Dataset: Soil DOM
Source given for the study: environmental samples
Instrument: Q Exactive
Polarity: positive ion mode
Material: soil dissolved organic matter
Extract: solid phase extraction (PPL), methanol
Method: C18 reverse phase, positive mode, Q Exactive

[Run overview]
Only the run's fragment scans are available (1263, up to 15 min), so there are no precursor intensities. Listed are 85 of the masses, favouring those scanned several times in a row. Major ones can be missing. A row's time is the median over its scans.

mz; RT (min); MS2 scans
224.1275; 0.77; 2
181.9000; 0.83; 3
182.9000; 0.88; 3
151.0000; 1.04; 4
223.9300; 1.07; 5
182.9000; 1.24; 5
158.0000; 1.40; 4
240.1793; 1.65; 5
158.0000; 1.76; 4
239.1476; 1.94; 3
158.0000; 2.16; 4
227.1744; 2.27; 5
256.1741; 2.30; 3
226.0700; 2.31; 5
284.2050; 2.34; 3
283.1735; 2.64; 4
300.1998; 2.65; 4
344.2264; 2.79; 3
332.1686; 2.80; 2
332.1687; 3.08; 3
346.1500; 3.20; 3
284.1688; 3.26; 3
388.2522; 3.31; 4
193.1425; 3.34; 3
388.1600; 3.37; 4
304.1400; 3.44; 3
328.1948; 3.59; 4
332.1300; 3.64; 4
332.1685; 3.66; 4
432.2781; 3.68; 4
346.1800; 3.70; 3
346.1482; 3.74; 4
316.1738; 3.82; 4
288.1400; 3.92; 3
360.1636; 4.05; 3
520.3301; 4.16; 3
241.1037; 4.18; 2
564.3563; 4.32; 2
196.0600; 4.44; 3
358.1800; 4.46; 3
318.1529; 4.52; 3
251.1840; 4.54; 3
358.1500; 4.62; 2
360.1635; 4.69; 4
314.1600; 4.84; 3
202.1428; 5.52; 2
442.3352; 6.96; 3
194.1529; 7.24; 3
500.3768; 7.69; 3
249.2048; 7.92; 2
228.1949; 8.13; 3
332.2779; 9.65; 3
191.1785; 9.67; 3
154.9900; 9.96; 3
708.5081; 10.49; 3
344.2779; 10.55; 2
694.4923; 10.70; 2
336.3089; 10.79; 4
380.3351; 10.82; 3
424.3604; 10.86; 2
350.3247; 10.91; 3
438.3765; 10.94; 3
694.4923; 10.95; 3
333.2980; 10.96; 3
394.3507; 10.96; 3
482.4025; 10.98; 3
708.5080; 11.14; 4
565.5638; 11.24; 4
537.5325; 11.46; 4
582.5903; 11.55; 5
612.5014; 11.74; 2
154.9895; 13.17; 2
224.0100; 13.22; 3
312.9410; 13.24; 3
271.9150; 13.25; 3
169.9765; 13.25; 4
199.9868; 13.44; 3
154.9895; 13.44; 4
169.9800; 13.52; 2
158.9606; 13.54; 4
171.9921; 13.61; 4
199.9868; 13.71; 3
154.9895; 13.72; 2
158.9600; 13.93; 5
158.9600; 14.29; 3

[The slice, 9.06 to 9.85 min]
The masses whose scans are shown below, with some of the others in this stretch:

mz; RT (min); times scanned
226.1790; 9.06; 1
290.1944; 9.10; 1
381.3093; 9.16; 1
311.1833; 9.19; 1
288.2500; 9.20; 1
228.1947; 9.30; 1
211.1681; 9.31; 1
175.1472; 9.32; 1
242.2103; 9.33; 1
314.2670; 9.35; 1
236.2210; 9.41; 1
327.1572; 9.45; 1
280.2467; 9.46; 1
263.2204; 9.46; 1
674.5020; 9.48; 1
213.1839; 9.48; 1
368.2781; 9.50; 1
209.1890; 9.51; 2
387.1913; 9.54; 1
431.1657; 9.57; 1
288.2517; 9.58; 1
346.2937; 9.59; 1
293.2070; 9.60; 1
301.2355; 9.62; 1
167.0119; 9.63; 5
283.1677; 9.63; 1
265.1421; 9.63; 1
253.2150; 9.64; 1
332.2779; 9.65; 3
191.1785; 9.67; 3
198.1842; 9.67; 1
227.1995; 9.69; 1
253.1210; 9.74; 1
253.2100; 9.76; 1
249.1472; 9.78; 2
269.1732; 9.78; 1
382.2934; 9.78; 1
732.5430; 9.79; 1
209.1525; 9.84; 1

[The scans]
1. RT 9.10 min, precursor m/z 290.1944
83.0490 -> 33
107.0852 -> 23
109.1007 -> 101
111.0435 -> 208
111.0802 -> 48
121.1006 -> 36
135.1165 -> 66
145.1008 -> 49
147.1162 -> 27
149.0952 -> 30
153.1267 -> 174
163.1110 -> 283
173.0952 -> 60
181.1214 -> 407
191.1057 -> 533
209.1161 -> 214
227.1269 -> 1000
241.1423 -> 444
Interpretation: Level 3: related to the [M+NH4]+ ion of 4-Oxododecanedioic acid, O=C(O)CCCCCCCC(=O)CCC(=O)O, with +C2H4 (+28.0313 Da). (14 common, 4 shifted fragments) So [M+NH4]+ of C14H24O5. The link is tentative.
Annotated peaks: 227.1269: C12H19O4+; 209.1161: C12H17O3+; 191.1057: C12H15O2+; 181.1214: C11H17O2+; 173.0952: C12H13O+; 163.1110: C11H15O+; 153.1267: C10H17O+; 149.0952: C10H13O+; 147.1162: C11H15+; 145.1008: C11H13+; 135.1165: C10H15+; 121.1006: C9H13+; 111.0802: C7H11O+; 111.0435: C6H7O2+; 109.1007: C8H13+; 107.0852: C8H11+; 83.0490: C5H7O+

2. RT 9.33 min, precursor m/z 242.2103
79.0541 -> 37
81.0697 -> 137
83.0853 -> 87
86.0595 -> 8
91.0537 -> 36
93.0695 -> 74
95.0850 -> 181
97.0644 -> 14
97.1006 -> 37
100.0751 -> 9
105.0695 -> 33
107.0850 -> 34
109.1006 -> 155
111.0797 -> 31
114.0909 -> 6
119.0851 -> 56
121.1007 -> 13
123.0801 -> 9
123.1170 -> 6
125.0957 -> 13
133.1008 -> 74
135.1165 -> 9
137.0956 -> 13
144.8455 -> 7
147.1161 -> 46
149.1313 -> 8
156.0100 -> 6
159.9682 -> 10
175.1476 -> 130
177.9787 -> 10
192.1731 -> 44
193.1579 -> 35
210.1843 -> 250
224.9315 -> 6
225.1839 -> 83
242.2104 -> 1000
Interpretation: Tentatively methyl (Z)-13-aminotridec-8-enoate, COC(=O)CCCCCCC=CCCCCN or a related isomer (C14H27NO2, [M+H]+). Confidence 0.55.
Annotated peaks: 242.2104: precursor; 225.1839: C14H25O2+ loss of NH3; 210.1843: C13H24NO+ loss of CH4O; 193.1579: C13H21O+; 192.1731: C13H22N+; 175.1476: C13H19+; 147.1161: C11H15+; 133.1008: C10H13+; 125.0957: C8H13O+; 121.1007: C9H13+; 119.0851: C9H11+; 111.0797: C7H11O+; 109.1006: C8H13+; 107.0850: C8H11+; 105.0695: C8H9+; 97.1006: C7H13+; 97.0644: C6H9O+; 95.0850: C7H11+; 93.0695: C7H9+; 91.0537: C7H7+; 83.0853: C6H11+; 81.0697: C6H9+; 79.0541: C6H7+

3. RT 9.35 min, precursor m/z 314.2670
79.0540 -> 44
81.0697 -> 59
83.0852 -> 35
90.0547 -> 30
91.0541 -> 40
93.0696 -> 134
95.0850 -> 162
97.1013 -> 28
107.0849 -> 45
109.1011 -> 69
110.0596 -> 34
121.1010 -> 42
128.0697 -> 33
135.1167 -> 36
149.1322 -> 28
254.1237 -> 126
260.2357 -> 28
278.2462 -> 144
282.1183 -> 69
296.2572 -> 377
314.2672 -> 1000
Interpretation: Composition C18H36NO3+; not identified further. Confidence 0.99.
Annotated peaks: 314.2672: precursor; 296.2572: C18H34NO2+ loss of H2O; 278.2462: C18H32NO+ loss of 2 H2O; 260.2357: C18H30N+ loss of 3 H2O; 149.1322: C11H17+; 135.1167: C10H15+; 128.0697: C6H10NO2+; 121.1010: C9H13+; 110.0596: C6H8NO+; 109.1011: C8H13+; 107.0849: C8H11+; 97.1013: C7H13+; 95.0850: C7H11+; 93.0696: C7H9+; 91.0541: C7H7+; 90.0547: C3H8NO2+; 83.0852: C6H11+; 81.0697: C6H9+; 79.0540: C6H7+

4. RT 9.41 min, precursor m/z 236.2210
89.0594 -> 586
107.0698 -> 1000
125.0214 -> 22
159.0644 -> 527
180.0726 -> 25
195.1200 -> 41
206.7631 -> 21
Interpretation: Likely formula C12H26O3 ([M+NH4]+, ion C12H30NO3+). Confidence 0.93.
Annotated peaks: 107.0698: C4H11O3+
Chance of each structure for C12H26O3 [M+NH4]+: 2-(2-octoxyethoxy)ethanol, CCCCCCCCOCCOCCO: 42%; 1-methoxy-3-octoxypropan-2-ol, CCCCCCCCOCC(O)COC: 4%; not listed: 54%

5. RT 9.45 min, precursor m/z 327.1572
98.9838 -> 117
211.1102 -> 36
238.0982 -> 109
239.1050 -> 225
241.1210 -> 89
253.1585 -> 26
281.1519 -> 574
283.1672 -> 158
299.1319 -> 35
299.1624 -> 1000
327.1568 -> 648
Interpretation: Composition C20H23O4+; not identified further. Confidence 1.00.
Annotated peaks: 327.1568: precursor; 299.1624: C19H23O3+ loss of CO; 283.1672: C19H23O2+ loss of CO2; 281.1519: C19H21O2+ loss of CH2O2; 241.1210: C16H17O2+ loss of C4H6O2; 239.1050: C16H15O2+ loss of C4H8O2; 238.0982: C16H14O2+•

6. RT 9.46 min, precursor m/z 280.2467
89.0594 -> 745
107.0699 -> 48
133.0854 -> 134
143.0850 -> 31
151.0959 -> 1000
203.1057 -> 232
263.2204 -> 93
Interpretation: Likely formula C14H30O4 ([M+NH4]+, ion C14H34NO4+). Confidence 0.99.
Annotated peaks: 263.2204: C14H31O4+ loss of NH3; 151.0959: C6H15O4+; 107.0699: C4H11O3+
Chance of each structure for C14H30O4 [M+NH4]+: 2-[2-(2-octoxyethoxy)ethoxy]ethanol, CCCCCCCCOCCOCCOCCO: 43%; not listed: 57%

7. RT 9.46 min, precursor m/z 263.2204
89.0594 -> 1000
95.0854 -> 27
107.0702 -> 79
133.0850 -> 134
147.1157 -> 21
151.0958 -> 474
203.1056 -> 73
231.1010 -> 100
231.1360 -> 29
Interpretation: Appears at about the same time as scan 6, and together they fit one molecule, C14H30O4, as [M+NH4]+ there and [M+H]+ here. Tentatively 2-[2-(2-octoxyethoxy)ethoxy]ethanol, CCCCCCCCOCCOCCOCCO or a related isomer (C14H30O4, [M+H]+). Confidence 0.50.
Annotated peaks: 151.0958: C6H15O4+; 107.0702: C4H11O3+
Chance of each structure for C14H30O4 [M+H]+: 2-[2-(2-octoxyethoxy)ethoxy]ethanol, CCCCCCCCOCCOCCOCCO: 19%; not listed: 81%

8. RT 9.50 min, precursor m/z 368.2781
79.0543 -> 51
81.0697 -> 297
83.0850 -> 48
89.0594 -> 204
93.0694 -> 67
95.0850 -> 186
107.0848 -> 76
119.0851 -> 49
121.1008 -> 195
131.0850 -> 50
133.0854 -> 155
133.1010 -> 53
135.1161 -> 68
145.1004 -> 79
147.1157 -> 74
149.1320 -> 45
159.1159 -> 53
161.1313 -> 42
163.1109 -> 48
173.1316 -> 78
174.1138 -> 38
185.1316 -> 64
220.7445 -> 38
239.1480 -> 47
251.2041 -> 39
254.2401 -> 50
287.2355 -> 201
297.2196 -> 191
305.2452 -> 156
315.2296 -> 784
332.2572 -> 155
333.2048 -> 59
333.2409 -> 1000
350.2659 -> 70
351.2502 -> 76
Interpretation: Composition C21H38NO4+; not identified further. Confidence 1.00.
Annotated peaks: 351.2502: C21H35O4+ loss of NH3; 333.2409: C21H33O3+ loss of H2O + NH3; 332.2572: C21H34NO2+ loss of 2 H2O; 315.2296: C21H31O2+ loss of 2 H2O + NH3; 305.2452: C20H33O2+ loss of CH5NO2; 297.2196: C21H29O+; 287.2355: C20H31O+; 185.1316: C14H17+; 173.1316: C13H17+; 163.1109: C11H15O+; 161.1313: C12H17+; 159.1159: C12H15+; 149.1320: C11H17+; 147.1157: C11H15+; 145.1004: C11H13+; 135.1161: C10H15+; 133.1010: C10H13+; 131.0850: C10H11+; 121.1008: C9H13+; 119.0851: C9H11+; 107.0848: C8H11+; 95.0850: C7H11+; 93.0694: C7H9+; 83.0850: C6H11+; 81.0697: C6H9+; 79.0543: C6H7+

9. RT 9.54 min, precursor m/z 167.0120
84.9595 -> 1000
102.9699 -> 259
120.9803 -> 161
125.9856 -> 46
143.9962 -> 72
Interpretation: Reads as inorganic or metal-containing ion. Confidence 0.80.

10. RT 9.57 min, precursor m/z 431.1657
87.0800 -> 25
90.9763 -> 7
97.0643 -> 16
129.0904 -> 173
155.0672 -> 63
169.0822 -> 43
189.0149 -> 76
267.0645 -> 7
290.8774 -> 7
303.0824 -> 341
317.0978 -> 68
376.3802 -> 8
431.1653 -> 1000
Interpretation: Likely formula C21H28O8 ([M+Na]+, ion C21H28NaO8+). Confidence 0.99.
Annotated peaks: 431.1653: precursor; 317.0978: C15H18NaO6+; 303.0824: C14H16NaO6+; 189.0149: C8H6NaO4+; 169.0822: C7H14NaO3+; 155.0672: C6H12NaO3+; 129.0904: C7H13O2+; 97.0643: C6H9O+; 87.0800: C5H11O+

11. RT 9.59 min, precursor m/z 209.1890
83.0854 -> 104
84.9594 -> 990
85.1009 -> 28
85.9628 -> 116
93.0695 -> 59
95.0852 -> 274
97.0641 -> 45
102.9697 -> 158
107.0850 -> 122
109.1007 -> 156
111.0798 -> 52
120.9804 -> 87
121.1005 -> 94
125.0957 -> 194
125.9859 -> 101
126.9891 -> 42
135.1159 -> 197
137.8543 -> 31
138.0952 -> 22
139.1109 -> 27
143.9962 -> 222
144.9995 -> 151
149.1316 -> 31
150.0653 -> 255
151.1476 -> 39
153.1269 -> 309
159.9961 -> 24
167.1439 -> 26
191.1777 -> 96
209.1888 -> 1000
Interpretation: Composition C14H25O+; not identified further.

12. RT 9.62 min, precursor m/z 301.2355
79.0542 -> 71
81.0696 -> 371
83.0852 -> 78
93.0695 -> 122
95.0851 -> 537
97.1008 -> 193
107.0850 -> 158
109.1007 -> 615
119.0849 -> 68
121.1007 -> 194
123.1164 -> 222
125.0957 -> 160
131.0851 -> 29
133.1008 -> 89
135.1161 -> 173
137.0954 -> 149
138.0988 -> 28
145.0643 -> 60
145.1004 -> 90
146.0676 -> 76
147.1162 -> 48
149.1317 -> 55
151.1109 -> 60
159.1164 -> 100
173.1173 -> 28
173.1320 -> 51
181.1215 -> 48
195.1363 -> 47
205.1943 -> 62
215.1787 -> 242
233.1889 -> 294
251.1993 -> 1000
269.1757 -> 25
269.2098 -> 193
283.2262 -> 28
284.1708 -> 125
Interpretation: Likely formula C17H32O4 ([M+H]+, ion C17H33O4+). Confidence 0.96. Class: Fatty Acyls.
Annotated peaks: 269.2098: C16H29O3+ loss of CH4O; 251.1993: C16H27O2+; 233.1889: C16H25O+; 215.1787: C16H23+; 205.1943: C15H25+; 159.1164: C12H15+; 151.1109: C10H15O+; 149.1317: C11H17+; 147.1162: C11H15+; 145.1004: C11H13+; 137.0954: C9H13O+; 135.1161: C10H15+; 133.1008: C10H13+; 125.0957: C8H13O+; 123.1164: C9H15+; 121.1007: C9H13+; 119.0849: C9H11+; 109.1007: C8H13+; 107.0850: C8H11+; 97.1008: C7H13+; 95.0851: C7H11+; 93.0695: C7H9+; 83.0852: C6H11+; 81.0696: C6H9+; 79.0542: C6H7+
Chance of each structure for C17H32O4 [M+H]+: methyl 16-hydroxy-9-oxohexadecanoate, COC(=O)CCCCCCCC(=O)CCCCCCCO: 49%; methyl 16-hydroxy-8-oxohexadecanoate, COC(=O)CCCCCCC(=O)CCCCCCCCO: 5%; not listed: 46%

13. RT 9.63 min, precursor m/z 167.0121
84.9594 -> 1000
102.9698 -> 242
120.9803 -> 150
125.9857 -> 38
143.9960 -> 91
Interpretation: Reads as inorganic or metal-containing ion. Confidence 0.80.

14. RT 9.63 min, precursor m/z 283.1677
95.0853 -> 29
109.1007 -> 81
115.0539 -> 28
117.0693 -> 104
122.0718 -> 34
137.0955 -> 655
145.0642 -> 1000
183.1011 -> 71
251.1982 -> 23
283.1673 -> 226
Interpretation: Likely formula C19H22O2 ([M+H]+, ion C19H23O2+). Confidence 0.90.
Annotated peaks: 283.1673: precursor; 145.0642: C10H9O+; 137.0955: C9H13O+; 117.0693: C9H9+; 109.1007: C8H13+

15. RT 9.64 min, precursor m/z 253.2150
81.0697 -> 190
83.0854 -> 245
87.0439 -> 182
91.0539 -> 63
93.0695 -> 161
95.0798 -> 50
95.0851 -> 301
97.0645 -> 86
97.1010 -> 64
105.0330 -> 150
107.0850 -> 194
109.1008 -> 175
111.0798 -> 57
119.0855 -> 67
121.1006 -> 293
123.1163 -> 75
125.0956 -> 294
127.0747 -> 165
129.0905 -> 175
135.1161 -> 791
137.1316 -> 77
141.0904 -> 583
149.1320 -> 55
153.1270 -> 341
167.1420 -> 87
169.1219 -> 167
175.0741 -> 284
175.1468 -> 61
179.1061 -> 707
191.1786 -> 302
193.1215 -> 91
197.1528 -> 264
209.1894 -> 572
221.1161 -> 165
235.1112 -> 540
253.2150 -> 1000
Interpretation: Composition C16H29O2+; not identified further. Confidence 0.98.
Annotated peaks: 253.2150: precursor; 209.1894: C14H25O+ loss of C2H4O; 197.1528: C12H21O2+ loss of C4H8; 191.1786: C14H23+ loss of C2H6O2; 175.1468: C13H19+; 169.1219: C10H17O2+ loss of C6H12; 167.1420: C11H19O+ loss of C5H10O; 153.1270: C10H17O+; 149.1320: C11H17+; 141.0904: C8H13O2+; 137.1316: C10H17+; 135.1161: C10H15+; 129.0905: C7H13O2+; 127.0747: C7H11O2+; 125.0956: C8H13O+; 123.1163: C9H15+; 121.1006: C9H13+; 119.0855: C9H11+; 111.0798: C7H11O+; 109.1008: C8H13+; 107.0850: C8H11+; 97.1010: C7H13+; 97.0645: C6H9O+; 95.0851: C7H11+; 93.0695: C7H9+; 91.0539: C7H7+; 87.0439: C4H7O2+; 83.0854: C6H11+; 81.0697: C6H9+

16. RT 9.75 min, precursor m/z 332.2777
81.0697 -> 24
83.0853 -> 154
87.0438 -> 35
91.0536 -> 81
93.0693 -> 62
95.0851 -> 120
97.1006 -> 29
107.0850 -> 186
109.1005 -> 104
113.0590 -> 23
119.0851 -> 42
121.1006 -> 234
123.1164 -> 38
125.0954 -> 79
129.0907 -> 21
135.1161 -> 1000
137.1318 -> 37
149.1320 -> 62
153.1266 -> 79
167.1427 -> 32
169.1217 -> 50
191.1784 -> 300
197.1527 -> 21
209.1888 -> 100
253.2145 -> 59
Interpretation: Likely formula C18H34O4 ([M+NH4]+, ion C18H38NO4+). Confidence 0.88.
Annotated peaks: 253.2145: C16H29O2+; 169.1217: C10H17O2+; 153.1266: C10H17O+; 149.1320: C11H17+; 135.1161: C10H15+; 125.0954: C8H13O+; 121.1006: C9H13+; 119.0851: C9H11+; 109.1005: C8H13+; 107.0850: C8H11+; 95.0851: C7H11+; 93.0693: C7H9+; 91.0536: C7H7+; 83.0853: C6H11+
Chance of each structure for C18H34O4 [M+NH4]+: CC(C)CC(C)(C#CC(C)(CC(C)C)OCCO)OCCO: 29%; not listed: 71%

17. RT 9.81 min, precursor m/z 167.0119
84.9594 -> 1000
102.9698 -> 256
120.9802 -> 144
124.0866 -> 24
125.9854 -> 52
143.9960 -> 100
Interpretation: Reads as inorganic or metal-containing ion. Confidence 0.80.

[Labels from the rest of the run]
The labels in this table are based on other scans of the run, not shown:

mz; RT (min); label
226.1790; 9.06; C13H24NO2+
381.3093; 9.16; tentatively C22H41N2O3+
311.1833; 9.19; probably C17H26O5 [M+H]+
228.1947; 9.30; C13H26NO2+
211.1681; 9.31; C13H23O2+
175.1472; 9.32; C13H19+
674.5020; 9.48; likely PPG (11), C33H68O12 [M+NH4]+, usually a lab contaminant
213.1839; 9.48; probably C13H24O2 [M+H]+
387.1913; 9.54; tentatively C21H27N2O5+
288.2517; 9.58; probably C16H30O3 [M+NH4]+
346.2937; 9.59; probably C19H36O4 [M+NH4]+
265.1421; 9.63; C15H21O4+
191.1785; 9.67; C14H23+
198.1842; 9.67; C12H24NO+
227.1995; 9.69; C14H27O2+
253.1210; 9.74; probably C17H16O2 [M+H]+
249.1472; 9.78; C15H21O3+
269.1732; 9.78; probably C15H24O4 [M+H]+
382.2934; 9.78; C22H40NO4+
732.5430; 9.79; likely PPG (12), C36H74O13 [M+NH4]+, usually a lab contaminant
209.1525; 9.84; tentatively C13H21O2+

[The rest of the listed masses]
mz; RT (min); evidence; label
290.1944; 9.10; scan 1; probably C14H24O5 [M+NH4]+
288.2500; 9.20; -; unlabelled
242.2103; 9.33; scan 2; tentatively methyl (Z)-13-aminotridec-8-enoate or an isomer, C14H27NO2 [M+H]+
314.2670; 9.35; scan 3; C18H36NO3+
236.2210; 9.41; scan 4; probably C12H26O3 [M+NH4]+
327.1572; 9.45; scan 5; C20H23O4+
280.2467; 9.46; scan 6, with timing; probably [M+NH4]+ of the molecule that gives 263.2204 (tentatively 2-[2-(2-octoxyethoxy)ethoxy]ethanol or an isomer), usually a lab contaminant
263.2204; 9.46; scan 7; tentatively 2-[2-(2-octoxyethoxy)ethoxy]ethanol or an isomer, C14H30O4 [M+H]+, usually a lab contaminant
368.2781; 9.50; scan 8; C21H38NO4+
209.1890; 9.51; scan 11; probably C14H25O+
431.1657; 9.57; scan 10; probably C21H28O8 [M+Na]+
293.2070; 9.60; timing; probably [M+Na]+ of the molecule that gives 288.2517 (C16H30O3)
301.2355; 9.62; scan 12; probably C17H32O4 [M+H]+
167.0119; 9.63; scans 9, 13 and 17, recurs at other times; probably an inorganic or metal-containing ion (perhaps background, or a peak's tail)
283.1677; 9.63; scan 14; probably C19H22O2 [M+H]+
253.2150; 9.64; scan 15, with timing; probably [M+H-H2O]+ of the molecule that gives 288.2517 (C16H30O3)
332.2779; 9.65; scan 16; probably C18H34O4 [M+NH4]+
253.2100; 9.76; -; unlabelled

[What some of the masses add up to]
- At 9.46 min, 2 masses probably come from one molecule, tentatively 2-[2-(2-octoxyethoxy)ethoxy]ethanol or an isomer (C14H30O4), usually a lab contaminant: 263.2204 [M+H]+ and 280.2467 [M+NH4]+.
- At 9.58 min, 3 masses probably come from one molecule, C16H30O3: 288.2517 [M+NH4]+, 293.2070 [M+Na]+ and 253.2150 [M+H-H2O]+.